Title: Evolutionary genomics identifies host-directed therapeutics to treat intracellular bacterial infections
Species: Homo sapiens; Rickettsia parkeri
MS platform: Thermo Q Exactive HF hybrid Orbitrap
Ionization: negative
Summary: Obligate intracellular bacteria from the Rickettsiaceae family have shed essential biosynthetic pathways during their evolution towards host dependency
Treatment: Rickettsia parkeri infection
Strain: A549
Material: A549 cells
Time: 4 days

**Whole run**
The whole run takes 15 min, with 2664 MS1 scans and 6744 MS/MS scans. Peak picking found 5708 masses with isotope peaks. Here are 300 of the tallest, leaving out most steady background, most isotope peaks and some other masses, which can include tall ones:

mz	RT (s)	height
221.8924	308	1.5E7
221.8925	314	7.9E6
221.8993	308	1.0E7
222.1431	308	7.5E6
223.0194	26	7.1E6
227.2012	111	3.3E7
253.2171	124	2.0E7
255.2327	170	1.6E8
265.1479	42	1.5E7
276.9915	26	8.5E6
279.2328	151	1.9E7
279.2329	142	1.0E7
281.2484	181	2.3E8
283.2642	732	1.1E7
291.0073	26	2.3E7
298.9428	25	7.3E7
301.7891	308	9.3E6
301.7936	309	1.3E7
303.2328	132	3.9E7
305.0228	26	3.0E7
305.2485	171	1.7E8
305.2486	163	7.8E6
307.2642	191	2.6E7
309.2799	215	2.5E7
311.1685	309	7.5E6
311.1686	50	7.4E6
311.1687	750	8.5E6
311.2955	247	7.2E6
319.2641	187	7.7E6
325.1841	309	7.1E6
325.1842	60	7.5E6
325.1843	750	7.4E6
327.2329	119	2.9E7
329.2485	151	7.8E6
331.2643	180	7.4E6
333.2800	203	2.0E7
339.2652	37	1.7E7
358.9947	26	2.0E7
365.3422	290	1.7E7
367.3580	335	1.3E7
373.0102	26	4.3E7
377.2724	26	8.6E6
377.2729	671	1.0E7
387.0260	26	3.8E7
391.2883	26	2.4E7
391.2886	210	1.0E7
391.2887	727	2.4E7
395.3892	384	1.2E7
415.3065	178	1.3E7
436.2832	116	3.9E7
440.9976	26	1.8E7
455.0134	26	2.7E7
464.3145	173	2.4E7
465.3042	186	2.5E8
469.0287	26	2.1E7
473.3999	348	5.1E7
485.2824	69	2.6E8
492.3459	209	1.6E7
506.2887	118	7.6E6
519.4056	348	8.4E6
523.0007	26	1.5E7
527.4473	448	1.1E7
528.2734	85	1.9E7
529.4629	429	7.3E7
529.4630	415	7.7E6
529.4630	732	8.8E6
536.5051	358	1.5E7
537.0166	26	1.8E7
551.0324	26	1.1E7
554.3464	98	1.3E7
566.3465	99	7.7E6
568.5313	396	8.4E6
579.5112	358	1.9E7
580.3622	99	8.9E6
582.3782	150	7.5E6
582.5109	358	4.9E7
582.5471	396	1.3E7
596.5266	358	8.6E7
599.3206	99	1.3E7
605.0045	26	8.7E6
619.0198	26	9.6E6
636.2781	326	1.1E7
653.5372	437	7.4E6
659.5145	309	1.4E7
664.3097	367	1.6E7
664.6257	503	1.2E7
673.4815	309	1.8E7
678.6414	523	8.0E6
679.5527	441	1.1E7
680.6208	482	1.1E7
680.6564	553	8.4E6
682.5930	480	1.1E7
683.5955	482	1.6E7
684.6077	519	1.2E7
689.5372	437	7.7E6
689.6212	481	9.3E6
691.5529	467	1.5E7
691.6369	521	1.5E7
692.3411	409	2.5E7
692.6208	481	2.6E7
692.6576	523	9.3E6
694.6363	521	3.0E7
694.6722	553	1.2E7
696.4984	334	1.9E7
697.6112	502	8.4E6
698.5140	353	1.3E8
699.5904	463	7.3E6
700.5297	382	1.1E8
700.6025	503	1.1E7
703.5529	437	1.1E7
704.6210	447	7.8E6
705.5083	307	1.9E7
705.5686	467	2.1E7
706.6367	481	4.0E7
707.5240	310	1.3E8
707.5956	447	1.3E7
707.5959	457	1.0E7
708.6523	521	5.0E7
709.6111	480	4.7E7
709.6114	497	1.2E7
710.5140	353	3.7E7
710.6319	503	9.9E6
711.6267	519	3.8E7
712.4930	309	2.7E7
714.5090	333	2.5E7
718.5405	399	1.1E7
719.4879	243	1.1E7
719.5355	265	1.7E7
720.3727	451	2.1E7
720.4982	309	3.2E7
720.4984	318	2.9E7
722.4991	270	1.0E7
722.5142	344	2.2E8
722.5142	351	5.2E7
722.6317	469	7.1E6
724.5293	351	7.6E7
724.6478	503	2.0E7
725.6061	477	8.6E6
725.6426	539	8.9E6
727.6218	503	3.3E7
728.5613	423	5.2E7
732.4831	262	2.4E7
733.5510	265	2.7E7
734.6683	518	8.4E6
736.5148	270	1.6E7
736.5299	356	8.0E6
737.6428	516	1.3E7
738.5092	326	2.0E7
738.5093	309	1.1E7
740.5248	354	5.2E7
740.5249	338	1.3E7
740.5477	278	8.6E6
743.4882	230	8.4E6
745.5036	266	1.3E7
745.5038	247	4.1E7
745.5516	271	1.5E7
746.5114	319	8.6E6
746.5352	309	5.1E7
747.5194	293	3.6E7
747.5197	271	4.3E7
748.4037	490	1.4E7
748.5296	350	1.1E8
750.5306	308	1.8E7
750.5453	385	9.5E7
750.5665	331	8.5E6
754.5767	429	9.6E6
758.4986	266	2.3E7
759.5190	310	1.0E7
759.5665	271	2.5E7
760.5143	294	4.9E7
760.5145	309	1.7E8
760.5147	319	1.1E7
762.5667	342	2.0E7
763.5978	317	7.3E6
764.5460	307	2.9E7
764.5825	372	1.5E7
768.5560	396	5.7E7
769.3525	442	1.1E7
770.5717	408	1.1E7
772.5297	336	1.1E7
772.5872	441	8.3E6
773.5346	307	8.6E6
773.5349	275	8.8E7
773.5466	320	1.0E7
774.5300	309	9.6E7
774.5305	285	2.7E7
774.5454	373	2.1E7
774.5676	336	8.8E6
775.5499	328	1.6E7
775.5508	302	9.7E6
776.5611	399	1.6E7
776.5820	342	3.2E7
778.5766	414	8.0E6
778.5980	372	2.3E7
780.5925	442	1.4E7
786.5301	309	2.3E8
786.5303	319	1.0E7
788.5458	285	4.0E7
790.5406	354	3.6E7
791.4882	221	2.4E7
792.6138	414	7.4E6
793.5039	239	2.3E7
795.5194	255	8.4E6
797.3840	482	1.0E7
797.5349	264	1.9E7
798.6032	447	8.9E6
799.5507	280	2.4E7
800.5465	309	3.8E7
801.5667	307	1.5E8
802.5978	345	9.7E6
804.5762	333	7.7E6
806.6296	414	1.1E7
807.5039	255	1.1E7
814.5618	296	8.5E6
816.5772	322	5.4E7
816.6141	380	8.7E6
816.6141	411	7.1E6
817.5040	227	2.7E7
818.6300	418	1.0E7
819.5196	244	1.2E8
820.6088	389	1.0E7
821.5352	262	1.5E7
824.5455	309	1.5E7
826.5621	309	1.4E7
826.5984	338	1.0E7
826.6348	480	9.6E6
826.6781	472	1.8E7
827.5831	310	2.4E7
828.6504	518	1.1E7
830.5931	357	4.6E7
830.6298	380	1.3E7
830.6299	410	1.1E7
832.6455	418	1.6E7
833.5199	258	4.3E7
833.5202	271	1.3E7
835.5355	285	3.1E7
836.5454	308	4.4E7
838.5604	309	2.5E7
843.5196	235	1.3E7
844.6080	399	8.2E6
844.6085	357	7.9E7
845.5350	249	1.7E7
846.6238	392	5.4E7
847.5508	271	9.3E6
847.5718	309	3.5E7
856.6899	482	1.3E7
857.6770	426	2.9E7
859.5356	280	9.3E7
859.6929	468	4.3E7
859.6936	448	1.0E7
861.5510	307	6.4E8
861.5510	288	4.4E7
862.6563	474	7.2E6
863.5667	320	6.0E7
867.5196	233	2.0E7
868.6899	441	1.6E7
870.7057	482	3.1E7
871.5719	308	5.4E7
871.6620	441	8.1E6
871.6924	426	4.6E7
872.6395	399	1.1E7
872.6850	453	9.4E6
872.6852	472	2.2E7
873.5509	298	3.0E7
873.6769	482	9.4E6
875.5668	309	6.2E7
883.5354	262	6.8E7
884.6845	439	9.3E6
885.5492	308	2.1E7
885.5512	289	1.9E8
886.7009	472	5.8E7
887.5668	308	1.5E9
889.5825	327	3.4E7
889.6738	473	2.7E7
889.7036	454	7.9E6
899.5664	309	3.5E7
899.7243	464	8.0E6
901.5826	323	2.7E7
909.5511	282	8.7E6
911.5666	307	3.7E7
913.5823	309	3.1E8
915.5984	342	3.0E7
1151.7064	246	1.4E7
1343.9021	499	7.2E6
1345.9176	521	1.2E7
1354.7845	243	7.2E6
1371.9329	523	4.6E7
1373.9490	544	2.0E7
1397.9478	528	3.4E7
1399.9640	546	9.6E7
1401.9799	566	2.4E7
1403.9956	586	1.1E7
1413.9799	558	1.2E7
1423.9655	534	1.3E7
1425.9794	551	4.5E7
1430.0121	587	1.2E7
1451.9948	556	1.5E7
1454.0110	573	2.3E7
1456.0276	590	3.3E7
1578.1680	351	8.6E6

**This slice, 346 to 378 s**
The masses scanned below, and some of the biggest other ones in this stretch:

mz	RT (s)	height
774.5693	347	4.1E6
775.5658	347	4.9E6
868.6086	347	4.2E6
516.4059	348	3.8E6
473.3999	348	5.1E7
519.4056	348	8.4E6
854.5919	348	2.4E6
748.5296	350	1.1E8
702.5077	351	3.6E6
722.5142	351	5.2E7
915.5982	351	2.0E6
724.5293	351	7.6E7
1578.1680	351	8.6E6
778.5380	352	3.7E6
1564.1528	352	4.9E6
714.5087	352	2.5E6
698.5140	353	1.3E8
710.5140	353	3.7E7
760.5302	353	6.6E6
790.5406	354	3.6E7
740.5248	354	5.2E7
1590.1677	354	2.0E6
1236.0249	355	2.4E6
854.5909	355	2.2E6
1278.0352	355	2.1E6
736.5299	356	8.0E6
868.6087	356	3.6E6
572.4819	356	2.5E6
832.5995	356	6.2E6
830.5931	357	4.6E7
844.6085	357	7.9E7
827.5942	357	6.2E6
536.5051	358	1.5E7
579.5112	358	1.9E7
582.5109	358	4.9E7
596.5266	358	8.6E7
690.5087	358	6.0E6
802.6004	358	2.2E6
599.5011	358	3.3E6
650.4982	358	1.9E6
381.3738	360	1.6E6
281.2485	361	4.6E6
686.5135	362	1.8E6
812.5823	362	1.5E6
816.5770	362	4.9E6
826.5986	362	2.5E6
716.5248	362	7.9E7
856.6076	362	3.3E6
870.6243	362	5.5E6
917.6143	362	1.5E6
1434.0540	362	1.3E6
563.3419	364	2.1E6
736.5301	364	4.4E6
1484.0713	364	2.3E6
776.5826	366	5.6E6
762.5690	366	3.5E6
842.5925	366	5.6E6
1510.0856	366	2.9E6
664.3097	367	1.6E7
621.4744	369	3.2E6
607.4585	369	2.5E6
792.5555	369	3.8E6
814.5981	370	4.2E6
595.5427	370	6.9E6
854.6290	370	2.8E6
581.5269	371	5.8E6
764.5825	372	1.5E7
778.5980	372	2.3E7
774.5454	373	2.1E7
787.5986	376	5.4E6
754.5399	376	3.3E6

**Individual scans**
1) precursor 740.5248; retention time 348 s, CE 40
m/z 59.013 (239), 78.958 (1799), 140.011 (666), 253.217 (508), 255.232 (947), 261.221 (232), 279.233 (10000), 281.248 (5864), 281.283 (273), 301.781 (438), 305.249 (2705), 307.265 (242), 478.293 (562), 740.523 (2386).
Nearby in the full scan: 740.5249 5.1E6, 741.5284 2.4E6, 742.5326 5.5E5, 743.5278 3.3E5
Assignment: Fragments are those of a phosphatidylethanolamine. Mass fits PE 18:1_18:2, C41H76NO8P, as [M-H]-. Chain lengths come from the fragments; sn-positions and double-bond positions are open.
Peaks: 140.011 = C2H7NO4P- | 253.217 = C16H29O2- | 255.232 = C16H31O2- | 279.233 = C18H31O2- | 281.248 = C18H33O2- | 305.249 = C20H33O2- | 478.293 = C23H45NO7P- | 740.523 = C41H75NO8P- (precursor)

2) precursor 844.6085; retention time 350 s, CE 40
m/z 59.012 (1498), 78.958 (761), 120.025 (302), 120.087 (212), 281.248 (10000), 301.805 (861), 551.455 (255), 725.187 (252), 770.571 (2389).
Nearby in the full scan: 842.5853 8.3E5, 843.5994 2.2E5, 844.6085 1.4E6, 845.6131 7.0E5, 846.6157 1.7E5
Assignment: Level 3: PC 18:1_18:1 | C44H84NO8P | [M+CH3COO]-. Double-bond positions are not determined.
Peaks: 78.958 = O3P- | 281.248 = C18H33O2- | 770.571 = C43H81NO8P- (C3H6O2 lost)

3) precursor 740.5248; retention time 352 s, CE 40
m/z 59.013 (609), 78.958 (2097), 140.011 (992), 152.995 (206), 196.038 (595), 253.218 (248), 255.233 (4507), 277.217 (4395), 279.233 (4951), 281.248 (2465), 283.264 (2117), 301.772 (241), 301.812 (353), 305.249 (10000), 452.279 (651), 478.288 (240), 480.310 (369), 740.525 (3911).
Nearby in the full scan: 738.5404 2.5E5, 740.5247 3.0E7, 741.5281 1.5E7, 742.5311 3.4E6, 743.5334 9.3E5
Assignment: [M-H]- of PE 36:3, C41H76NO8P (rule-based lipid annotation). Sum composition; the individual chains are not resolved.
Peaks: 140.011 = C2H7NO4P- | 196.038 = C5H11NO5P- | 255.233 = C16H31O2- | 277.217 = C18H29O2- | 279.233 = C18H31O2- | 281.248 = C18H33O2- | 283.264 = C18H35O2- | 305.249 = C20H33O2- | 452.279 = C21H43NO7P- | 740.525 = C41H75NO8P- (precursor)

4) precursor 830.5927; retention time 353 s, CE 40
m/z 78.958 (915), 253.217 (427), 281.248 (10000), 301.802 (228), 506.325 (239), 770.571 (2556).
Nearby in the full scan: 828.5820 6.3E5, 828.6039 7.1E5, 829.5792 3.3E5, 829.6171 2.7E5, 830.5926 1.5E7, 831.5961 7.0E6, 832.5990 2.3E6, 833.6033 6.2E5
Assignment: Comes out with scan 2, and the two masses fit one molecule, C44H84NO8P, as [M+CH3COO]- there and [M+HCOO]- here. phosphatidylcholine; PC 18:1_18:1; C44H84NO8P; [M+HCOO]-.
Peaks: 253.217 = C16H29O2- | 281.248 = C18H33O2- | 770.571 = C43H81NO8P- (C2H4O2 lost)

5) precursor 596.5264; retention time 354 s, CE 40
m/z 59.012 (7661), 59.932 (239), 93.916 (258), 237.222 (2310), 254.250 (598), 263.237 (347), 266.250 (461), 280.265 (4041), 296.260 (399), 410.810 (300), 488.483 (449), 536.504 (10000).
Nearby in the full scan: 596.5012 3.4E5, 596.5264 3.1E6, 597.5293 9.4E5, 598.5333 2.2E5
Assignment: Composition C36H70NO5-; not identified further. Estimated probability 1.00.
Peaks: 237.222 = C16H29O- | 280.265 = C18H34NO- | 488.483 = C33H62NO- | 536.504 = C34H66NO3- (C2H4O2 lost)

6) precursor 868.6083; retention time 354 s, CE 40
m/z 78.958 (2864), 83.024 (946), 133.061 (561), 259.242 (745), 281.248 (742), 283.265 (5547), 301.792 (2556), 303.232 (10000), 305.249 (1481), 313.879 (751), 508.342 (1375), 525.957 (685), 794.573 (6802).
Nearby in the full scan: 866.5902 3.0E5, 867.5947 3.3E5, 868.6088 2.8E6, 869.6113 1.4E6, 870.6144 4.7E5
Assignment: Level 3: PC 18:0_20:4 | C46H84NO8P | [M+CH3COO]-.
Peaks: 281.248 = C18H33O2- | 303.232 = C20H31O2- | 305.249 = C20H33O2-

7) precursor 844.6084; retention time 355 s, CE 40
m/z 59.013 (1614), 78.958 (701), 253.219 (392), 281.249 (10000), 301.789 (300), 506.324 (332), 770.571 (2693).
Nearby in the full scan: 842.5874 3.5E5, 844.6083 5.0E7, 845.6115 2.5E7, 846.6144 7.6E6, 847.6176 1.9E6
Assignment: [M+CH3COO]- of PC 18:1_18:1, C44H84NO8P (rule-based lipid annotation). Chain lengths come from the fragments; sn-positions and double-bond positions are open.
Peaks: 281.249 = C18H33O2- | 770.571 = C43H81NO8P- (C3H6O2 lost)

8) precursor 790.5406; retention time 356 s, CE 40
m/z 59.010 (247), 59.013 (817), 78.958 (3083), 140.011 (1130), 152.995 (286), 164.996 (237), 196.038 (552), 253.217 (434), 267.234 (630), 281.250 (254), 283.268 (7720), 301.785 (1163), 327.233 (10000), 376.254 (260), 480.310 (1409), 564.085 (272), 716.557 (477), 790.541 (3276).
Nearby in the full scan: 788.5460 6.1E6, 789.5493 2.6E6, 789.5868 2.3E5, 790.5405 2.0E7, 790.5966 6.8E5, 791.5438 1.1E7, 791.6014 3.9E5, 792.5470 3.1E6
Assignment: Likely formula C45H78NO8P ([M-H]-, ion C45H77NO8P-). Estimated probability 0.97. Likely class: Glycerophospholipids.
Peaks: 140.011 = C2H7NO4P- | 196.038 = C5H11NO5P- | 253.217 = C16H29O2- | 267.234 = C17H31O2- | 327.233 = C22H31O2- | 480.310 = C23H47NO7P- | 790.541 = C45H77NO8P- (precursor)

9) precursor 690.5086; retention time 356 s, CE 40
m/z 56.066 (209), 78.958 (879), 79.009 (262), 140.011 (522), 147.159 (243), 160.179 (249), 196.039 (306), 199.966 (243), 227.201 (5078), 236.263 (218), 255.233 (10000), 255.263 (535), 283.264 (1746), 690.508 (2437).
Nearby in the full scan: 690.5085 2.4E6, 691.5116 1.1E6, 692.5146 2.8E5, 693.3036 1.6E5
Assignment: Fragments are those of a phosphatidylethanolamine. Mass fits PE 16:0_16:0, C37H74NO8P, as [M-H]-. The spectrum gives chain length, not branching or attachment site.
Peaks: 140.011 = C2H7NO4P- | 227.201 = C14H27O2- | 255.233 = C16H31O2- | 283.264 = C18H35O2- | 690.508 = C37H73NO8P- (precursor)

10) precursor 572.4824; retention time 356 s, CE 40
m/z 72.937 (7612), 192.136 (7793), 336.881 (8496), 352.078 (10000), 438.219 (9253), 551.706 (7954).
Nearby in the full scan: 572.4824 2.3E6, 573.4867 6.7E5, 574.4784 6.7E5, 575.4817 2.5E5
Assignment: Appears at about the same time as scan 5, and together they fit one molecule, C34H67NO3, as [M+CH3COO]- there and [M+Cl]- here. So this ion is probably C34H67ClNO3-.

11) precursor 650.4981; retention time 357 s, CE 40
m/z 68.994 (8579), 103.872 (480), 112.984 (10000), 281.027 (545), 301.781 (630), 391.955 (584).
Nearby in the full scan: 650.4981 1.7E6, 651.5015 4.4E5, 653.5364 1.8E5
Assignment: Comes out with scan 5, and the two masses fit one molecule, C34H67NO3, as [M+CH3COO]- there and [M+CF3COO]- here. A weak lead: Cer 34:1;O2, C34H67NO3, [M+CF3COO]-. Another ion of the same compound would help confirm this. Estimated probability 0.56.
Peaks: 112.984 = C2F3O2-

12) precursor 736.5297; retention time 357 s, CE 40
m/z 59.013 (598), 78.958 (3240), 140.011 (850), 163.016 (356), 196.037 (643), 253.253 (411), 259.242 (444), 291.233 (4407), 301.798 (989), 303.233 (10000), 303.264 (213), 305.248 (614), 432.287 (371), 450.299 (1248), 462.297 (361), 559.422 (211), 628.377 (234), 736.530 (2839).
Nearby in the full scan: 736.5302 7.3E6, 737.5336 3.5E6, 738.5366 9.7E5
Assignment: Ion formula probably C42H75NO7P-.
Peaks: 196.037 = C5H11NO5P- | 253.253 = C17H33O- | 259.242 = C19H31- | 291.233 = C19H31O2- | 303.233 = C20H31O2- | 305.248 = C20H33O2- | 450.299 = C22H45NO6P- | 736.530 = C42H75NO7P- (precursor)

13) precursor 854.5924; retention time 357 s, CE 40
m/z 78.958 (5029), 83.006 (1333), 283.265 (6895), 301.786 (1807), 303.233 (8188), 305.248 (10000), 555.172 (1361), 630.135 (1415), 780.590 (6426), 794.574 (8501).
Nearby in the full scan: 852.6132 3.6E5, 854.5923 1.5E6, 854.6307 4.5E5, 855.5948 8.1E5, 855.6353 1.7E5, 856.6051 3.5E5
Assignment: Comes out with scan 6, and together they fit one molecule, C46H84NO8P, as [M+CH3COO]- there and [M+HCOO]- here. Lipid: PC 18:0_20:4 (C46H84NO8P, [M+HCOO]-). Double-bond positions are not determined.
Peaks: 303.233 = C20H31O2- | 305.248 = C20H33O2- | 780.590 = C45H83NO7P- (C2H2O3 lost)

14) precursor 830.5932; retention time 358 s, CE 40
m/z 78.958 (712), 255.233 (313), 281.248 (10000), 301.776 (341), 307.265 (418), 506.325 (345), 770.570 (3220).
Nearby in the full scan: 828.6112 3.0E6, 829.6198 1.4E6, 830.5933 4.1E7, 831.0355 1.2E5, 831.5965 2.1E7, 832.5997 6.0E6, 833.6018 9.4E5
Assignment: Elutes with scan 2, and the two masses fit one molecule, C44H84NO8P, as [M+CH3COO]- there and [M+HCOO]- here. Level 3: PC 18:1_18:1 | C44H84NO8P | [M+HCOO]-. Chain lengths come from the fragments; sn-positions and double-bond positions are open.
Peaks: 281.248 = C18H33O2- | 307.265 = C20H35O2- | 770.570 = C43H81NO8P- (C2H4O2 lost)

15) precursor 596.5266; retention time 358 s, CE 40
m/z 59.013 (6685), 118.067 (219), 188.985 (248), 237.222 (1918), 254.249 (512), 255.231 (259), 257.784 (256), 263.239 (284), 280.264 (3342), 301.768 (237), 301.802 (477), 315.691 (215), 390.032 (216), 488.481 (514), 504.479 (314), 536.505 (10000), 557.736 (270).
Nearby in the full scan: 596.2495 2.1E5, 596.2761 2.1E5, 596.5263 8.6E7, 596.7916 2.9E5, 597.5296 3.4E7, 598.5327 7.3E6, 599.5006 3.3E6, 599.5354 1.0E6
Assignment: Elutes with scan 11, and the two masses fit one molecule, C34H67NO3, as [M+CF3COO]- there and [M+CH3COO]- here. That would make the ion C36H70NO5-.
Peaks: 237.222 = C16H29O- | 254.249 = C16H32NO- | 280.264 = C18H34NO- | 488.481 = C33H62NO- | 536.505 = C34H66NO3- (C2H4O2 lost)

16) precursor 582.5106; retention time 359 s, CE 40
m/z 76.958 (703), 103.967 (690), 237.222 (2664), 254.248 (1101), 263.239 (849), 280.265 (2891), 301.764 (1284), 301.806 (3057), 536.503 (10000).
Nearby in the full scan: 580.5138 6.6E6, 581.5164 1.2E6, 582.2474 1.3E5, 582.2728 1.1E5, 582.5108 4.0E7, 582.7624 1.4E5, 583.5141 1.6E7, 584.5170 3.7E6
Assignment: Elutes with scan 11, and together they fit one molecule, C34H67NO3, as [M+CF3COO]- there and [M+HCOO]- here. So this ion is probably C35H68NO5-.
Peaks: 237.222 = C16H29O- | 254.248 = C16H32NO- | 280.265 = C18H34NO- | 536.503 = C34H66NO3- (CH2O2 lost)

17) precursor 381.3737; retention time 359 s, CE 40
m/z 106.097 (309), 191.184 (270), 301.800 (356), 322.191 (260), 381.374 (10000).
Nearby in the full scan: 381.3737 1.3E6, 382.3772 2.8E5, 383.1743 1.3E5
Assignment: Ion formula probably C25H49O2-. This scan alone may not settle the call.

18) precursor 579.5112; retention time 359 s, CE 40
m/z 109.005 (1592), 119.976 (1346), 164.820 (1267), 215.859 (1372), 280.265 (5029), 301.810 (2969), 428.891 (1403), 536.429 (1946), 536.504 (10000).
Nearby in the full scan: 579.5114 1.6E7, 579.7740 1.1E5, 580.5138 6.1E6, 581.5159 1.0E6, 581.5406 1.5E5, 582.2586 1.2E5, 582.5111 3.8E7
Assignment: Reads as inorganic or metal-containing ion. Estimated probability 0.65.

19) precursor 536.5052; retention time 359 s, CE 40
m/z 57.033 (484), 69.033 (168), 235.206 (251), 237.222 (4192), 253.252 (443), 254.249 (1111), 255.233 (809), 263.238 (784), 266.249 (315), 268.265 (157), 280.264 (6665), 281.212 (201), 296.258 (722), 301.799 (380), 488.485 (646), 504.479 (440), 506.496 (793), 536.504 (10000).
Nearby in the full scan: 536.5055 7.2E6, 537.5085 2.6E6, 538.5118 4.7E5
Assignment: Comes out with scan 11, and the two masses fit one molecule, C34H67NO3, as [M+CF3COO]- there and [M-H]- here. Cer 34:1;O2, C34H67NO3, [M-H]- (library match). Sum composition; the individual chains are not resolved.
Peaks: 237.222 = C16H29O- | 254.249 = C16H32NO- | 255.233 = C16H31O2- | 263.238 = C18H31O- | 280.264 = C18H34NO- | 296.258 = C18H34NO2- | 504.479 = C33H62NO2- (CH4O lost) | 536.504 = C34H66NO3- (precursor)

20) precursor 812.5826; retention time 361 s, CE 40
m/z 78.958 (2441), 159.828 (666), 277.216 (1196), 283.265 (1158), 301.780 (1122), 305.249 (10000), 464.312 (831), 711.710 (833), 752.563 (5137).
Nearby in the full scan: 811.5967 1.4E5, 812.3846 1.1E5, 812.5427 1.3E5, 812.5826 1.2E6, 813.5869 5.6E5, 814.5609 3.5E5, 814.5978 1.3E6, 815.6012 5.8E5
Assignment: Likely the lipid PC O-36:4 (C44H82NO7P, [M+HCOO]-). This scan alone may not settle the call. Estimated probability 0.86.
Peaks: 277.216 = C18H29O2- | 283.265 = C18H35O2- | 305.249 = C20H33O2-

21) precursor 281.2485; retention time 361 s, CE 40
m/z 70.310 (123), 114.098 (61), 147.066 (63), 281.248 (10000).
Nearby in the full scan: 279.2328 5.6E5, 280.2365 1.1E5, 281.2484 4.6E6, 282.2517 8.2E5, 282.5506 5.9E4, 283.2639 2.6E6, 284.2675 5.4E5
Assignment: Ion formula probably C18H33O2-. This scan alone may not settle the call.

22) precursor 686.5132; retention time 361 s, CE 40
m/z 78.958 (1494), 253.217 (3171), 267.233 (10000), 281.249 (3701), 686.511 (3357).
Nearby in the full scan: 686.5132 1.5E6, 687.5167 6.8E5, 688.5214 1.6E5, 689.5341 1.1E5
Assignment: Likely formula C38H74NO7P ([M-H]-, ion C38H73NO7P-). Estimated probability 0.98. Likely class: Glycerophospholipids.
Peaks: 253.217 = C16H29O2- | 267.233 = C17H31O2- | 281.249 = C18H33O2- | 686.511 = C38H73NO7P- (precursor)

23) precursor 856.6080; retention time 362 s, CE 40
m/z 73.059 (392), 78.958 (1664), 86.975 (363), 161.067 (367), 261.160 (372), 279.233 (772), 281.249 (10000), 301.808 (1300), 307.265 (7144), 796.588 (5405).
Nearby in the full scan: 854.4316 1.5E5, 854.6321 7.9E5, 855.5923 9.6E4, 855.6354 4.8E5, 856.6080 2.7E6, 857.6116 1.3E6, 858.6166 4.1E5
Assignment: Lipid: PC 18:1_20:2 (C46H86NO8P, [M+HCOO]-). Chain lengths come from the fragments; sn-positions and double-bond positions are open.
Peaks: 279.233 = C18H31O2- | 281.249 = C18H33O2- | 307.265 = C20H35O2- | 796.588 = C45H83NO8P- (C2H4O2 lost)

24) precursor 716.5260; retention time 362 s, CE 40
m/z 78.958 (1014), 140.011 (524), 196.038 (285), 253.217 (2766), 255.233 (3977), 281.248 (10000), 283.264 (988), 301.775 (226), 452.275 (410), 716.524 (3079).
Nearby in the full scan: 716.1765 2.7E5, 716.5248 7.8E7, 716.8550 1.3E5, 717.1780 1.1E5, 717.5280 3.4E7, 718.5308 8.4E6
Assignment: The fragments point to phosphatidylethanolamine: PE 16:0_18:1, C39H76NO8P, [M-H]-.
Peaks: 140.011 = C2H7NO4P- | 253.217 = C16H29O2- | 255.233 = C16H31O2- | 281.248 = C18H33O2- | 283.264 = C18H35O2- | 716.524 = C39H75NO8P- (precursor)

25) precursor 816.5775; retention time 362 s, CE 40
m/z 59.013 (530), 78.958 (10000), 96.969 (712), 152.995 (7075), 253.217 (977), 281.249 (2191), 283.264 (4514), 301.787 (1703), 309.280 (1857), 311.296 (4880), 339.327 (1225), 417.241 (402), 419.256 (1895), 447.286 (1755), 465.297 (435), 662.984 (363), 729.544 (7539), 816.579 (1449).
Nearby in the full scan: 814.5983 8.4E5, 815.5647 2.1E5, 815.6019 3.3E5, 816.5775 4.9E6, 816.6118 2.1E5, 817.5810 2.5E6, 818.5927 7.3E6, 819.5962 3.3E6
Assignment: PS 38:1, C44H84NO10P, [M-H]-; phosphatidylserine by its class-specific fragments.
Peaks: 96.969 = H2O4P- | 152.995 = C3H6O5P- | 253.217 = C16H29O2- | 281.249 = C18H33O2- | 283.264 = C18H35O2- | 309.280 = C20H37O2- | 311.296 = C20H39O2- | 339.327 = C22H43O2- | 417.241 = C21H38O6P- | 419.256 = C21H40O6P- | 447.286 = C23H44O6P- | 465.297 = C23H46O7P- | 729.544 = C41H78O8P- (C3H5NO2 lost) | 816.579 = C44H83NO10P- (precursor)

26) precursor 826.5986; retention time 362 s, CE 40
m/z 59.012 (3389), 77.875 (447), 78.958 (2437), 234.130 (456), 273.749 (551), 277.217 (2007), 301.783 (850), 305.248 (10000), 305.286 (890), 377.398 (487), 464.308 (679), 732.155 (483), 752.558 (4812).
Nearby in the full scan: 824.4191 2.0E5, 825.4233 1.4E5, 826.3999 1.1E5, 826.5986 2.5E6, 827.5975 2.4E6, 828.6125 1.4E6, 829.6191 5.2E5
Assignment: Comes out with scan 20, and the two masses fit one molecule, C44H82NO7P, as [M+HCOO]- there and [M+CH3COO]- here. Likely the lipid PC O-36:4 (C44H82NO7P, [M+CH3COO]-). Estimated probability 0.79.
Peaks: 277.217 = C18H29O2- | 305.248 = C20H33O2- | 752.558 = C43H79NO7P- (C3H6O2 lost)

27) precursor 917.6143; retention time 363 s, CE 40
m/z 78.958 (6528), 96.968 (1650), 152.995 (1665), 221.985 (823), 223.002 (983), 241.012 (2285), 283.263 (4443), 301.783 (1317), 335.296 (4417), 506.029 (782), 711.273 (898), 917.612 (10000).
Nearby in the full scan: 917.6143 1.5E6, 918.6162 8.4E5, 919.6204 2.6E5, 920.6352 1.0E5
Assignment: [M-H]- of PI 18:0_22:2, C49H91O13P (rule-based lipid annotation). Chain lengths come from the fragments; sn-positions and double-bond positions are open.
Peaks: 152.995 = C3H6O5P- | 241.012 = C6H10O8P- | 283.263 = C18H35O2- | 917.612 = C49H90O13P- (precursor)

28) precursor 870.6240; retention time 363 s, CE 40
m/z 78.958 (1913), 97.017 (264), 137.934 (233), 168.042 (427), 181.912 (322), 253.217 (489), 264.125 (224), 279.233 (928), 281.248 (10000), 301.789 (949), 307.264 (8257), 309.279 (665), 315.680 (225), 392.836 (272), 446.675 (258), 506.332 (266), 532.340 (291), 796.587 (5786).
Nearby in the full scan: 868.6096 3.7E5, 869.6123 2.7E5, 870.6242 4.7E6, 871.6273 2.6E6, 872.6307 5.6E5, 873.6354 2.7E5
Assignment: Comes out with scan 23, and the two masses fit one molecule, C46H86NO8P, as [M+HCOO]- there and [M+CH3COO]- here. PC 18:1_20:2, C46H86NO8P, [M+CH3COO]-; phosphatidylcholine by its class-specific fragments.
Peaks: 168.042 = C4H11NO4P- | 253.217 = C16H29O2- | 279.233 = C18H31O2- | 281.248 = C18H33O2- | 307.264 = C20H35O2- | 309.279 = C20H37O2- | 796.587 = C45H83NO8P- (C3H6O2 lost)

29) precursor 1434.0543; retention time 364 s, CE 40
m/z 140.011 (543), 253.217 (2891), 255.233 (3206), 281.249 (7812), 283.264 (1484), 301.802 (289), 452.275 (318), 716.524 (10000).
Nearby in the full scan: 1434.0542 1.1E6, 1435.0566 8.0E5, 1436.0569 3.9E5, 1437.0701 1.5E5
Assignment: Comes out with scan 24, and together they fit one molecule, C39H76NO8P, as [M-H]- there and [2M-H]- here. So this ion is probably C78H151N2O16P2-.
Peaks: 140.011 = C2H7NO4P- | 253.217 = C16H29O2- | 255.233 = C16H31O2- | 281.249 = C18H33O2- | 283.264 = C18H35O2-

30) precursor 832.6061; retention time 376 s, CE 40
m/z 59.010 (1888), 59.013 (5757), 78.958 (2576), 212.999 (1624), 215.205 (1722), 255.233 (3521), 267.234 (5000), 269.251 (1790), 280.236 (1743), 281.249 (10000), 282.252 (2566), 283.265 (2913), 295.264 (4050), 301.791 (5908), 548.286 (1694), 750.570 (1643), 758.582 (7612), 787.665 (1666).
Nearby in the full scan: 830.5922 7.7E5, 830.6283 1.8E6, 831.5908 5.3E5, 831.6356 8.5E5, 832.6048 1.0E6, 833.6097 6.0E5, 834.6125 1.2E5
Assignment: phosphatidylcholine; PC 18:0_18:1; C44H86NO8P; [M+HCOO]-. Double-bond positions are not determined.
Peaks: 59.013 = C2H3O2- | 255.233 = C16H31O2- | 283.265 = C18H35O2- | 295.264 = C19H35O2-

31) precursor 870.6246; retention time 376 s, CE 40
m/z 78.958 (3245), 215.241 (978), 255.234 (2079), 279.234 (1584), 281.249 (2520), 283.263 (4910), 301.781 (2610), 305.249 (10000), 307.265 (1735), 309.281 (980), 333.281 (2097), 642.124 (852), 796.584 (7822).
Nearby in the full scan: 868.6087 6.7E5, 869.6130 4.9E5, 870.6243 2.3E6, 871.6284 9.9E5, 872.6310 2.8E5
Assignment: This mass peaks at the same time as that of scan 23, and together they fit one molecule, C46H86NO8P, as [M+HCOO]- there and [M+CH3COO]- here. [M+CH3COO]- of PC 38:3, C46H86NO8P (rule-based lipid annotation). Only the total of carbons and double bonds is known.
Peaks: 78.958 = O3P- | 281.249 = C18H33O2- | 283.263 = C18H35O2- | 305.249 = C20H33O2- | 796.584 = C45H83NO8P- (C3H6O2 lost)

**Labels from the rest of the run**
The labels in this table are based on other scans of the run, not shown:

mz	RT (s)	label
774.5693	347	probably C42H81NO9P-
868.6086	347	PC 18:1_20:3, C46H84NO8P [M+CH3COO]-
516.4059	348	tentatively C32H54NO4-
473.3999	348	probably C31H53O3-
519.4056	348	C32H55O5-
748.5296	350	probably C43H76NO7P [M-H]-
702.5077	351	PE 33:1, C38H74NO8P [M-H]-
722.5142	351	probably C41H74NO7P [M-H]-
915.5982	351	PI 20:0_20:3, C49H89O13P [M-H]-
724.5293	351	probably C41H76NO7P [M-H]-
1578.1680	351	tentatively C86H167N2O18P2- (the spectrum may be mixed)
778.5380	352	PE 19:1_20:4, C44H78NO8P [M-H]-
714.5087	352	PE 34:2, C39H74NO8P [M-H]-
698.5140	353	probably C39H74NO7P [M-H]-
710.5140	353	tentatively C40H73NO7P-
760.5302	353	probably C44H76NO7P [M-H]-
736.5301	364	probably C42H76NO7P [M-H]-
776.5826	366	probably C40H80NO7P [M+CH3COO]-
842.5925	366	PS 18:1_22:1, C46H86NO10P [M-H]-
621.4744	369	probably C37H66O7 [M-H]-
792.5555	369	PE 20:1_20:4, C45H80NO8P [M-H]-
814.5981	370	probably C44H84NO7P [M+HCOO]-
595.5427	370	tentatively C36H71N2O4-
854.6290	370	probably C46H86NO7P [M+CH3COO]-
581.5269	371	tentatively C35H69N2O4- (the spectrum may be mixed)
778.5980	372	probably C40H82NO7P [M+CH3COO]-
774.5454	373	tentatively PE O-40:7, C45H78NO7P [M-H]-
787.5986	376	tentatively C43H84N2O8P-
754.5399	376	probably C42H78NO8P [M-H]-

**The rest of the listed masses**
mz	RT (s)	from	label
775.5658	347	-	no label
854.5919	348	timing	probably [M+HCOO]- of the molecule that gives 868.6086 (PC 18:1_20:3)
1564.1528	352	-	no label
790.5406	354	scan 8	probably C45H78NO8P [M-H]-
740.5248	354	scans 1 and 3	PE 18:1_18:2, C41H76NO8P [M-H]-
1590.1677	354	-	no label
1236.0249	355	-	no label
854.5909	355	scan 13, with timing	probably [M+HCOO]- of the molecule that gives 868.6087 (PC 18:0_20:4)
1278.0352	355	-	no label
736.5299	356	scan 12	tentatively C42H75NO7P-
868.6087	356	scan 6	PC 18:0_20:4, C46H84NO8P [M+CH3COO]-
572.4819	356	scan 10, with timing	probably [M+Cl]- of the molecule that gives 536.5051 (putatively Cer 34:1;O2)
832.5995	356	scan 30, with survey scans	probably an isotope peak of 830.5931, and not the ion that its scan alone suggests
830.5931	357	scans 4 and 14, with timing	probably [M+HCOO]- of the molecule that gives 844.6085 (PC 18:1_18:1)
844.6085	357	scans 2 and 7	PC 18:1_18:1, C44H84NO8P [M+CH3COO]-
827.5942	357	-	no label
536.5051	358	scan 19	putatively Cer 34:1;O2, C34H67NO3 [M-H]-
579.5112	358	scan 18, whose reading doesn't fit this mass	no label
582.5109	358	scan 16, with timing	probably [M+HCOO]- of the molecule that gives 536.5051 (putatively Cer 34:1;O2)
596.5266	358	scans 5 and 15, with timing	probably [M+CH3COO]- of the molecule that gives 536.5051 (putatively Cer 34:1;O2)
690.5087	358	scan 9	PE 16:0_16:0, C37H74NO8P [M-H]-
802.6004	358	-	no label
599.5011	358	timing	probably [M+NO3]- of the molecule that gives 536.5051 (putatively Cer 34:1;O2)
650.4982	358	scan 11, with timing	probably [M+CF3COO]- of the molecule that gives 536.5051 (putatively Cer 34:1;O2)
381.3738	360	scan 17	tentatively C25H49O2-
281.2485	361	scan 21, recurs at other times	tentatively C18H33O2- (perhaps background, or a peak's tail)
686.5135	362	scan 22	probably C38H74NO7P [M-H]-
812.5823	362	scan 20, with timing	probably [M+HCOO]- of the molecule that gives 826.5986 (likely PC O-36:4)
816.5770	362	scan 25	PS 38:1, C44H84NO10P [M-H]-
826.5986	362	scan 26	likely PC O-36:4, C44H82NO7P [M+CH3COO]-
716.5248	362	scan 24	PE 16:0_18:1, C39H76NO8P [M-H]-
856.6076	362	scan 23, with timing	probably [M+HCOO]- of the molecule that gives 870.6243 (PC 18:1_20:2)
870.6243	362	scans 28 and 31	PC 18:1_20:2, C46H86NO8P [M+CH3COO]-
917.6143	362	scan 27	PI 18:0_22:2, C49H91O13P [M-H]-
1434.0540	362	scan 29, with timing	probably [2M-H]- of the molecule that gives 716.5248 (PE 16:0_18:1)
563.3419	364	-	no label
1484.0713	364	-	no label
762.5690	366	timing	probably [M+HCOO]- of the molecule that gives 776.5826 (C40H80NO7P)
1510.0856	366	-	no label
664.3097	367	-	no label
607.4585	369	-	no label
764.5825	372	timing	probably [M+HCOO]- of the molecule that gives 778.5980 (C40H82NO7P)

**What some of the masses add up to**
- At 347 s, 2 masses probably come from one molecule, PC 18:1_20:3 (C46H84NO8P): 868.6086 [M+CH3COO]- and 854.5919 [M+HCOO]-.
- At 356 s, 2 masses probably come from one molecule, PC 18:0_20:4 (C46H84NO8P): 868.6087 [M+CH3COO]- and 854.5909 [M+HCOO]-.
- At 357 s, 2 masses probably come from one molecule, PC 18:1_18:1 (C44H84NO8P): 844.6085 [M+CH3COO]- and 830.5931 [M+HCOO]-.
- At 358 s, 6 masses probably come from one molecule, putatively Cer 34:1;O2 (C34H67NO3): 536.5051 [M-H]-, 582.5109 [M+HCOO]-, 596.5266 [M+CH3COO]-, 572.4819 [M+Cl]-, 599.5011 [M+NO3]- and 650.4982 [M+CF3COO]-.
- At 362 s, 2 masses probably come from one molecule, likely PC O-36:4 (C44H82NO7P): 826.5986 [M+CH3COO]- and 812.5823 [M+HCOO]-.
- At 362 s, 2 masses probably come from one molecule, PE 16:0_18:1 (C39H76NO8P): 716.5248 [M-H]- and 1434.0540 [2M-H]-.
- At 362 s, 2 masses probably come from one molecule, PC 18:1_20:2 (C46H86NO8P): 870.6243 [M+CH3COO]- and 856.6076 [M+HCOO]-.
- At 366 s, 2 masses probably come from one molecule, C40H80NO7P: 776.5826 [M+CH3COO]- and 762.5690 [M+HCOO]-.
- At 372 s, 2 masses probably come from one molecule, C40H82NO7P: 778.5980 [M+CH3COO]- and 764.5825 [M+HCOO]-.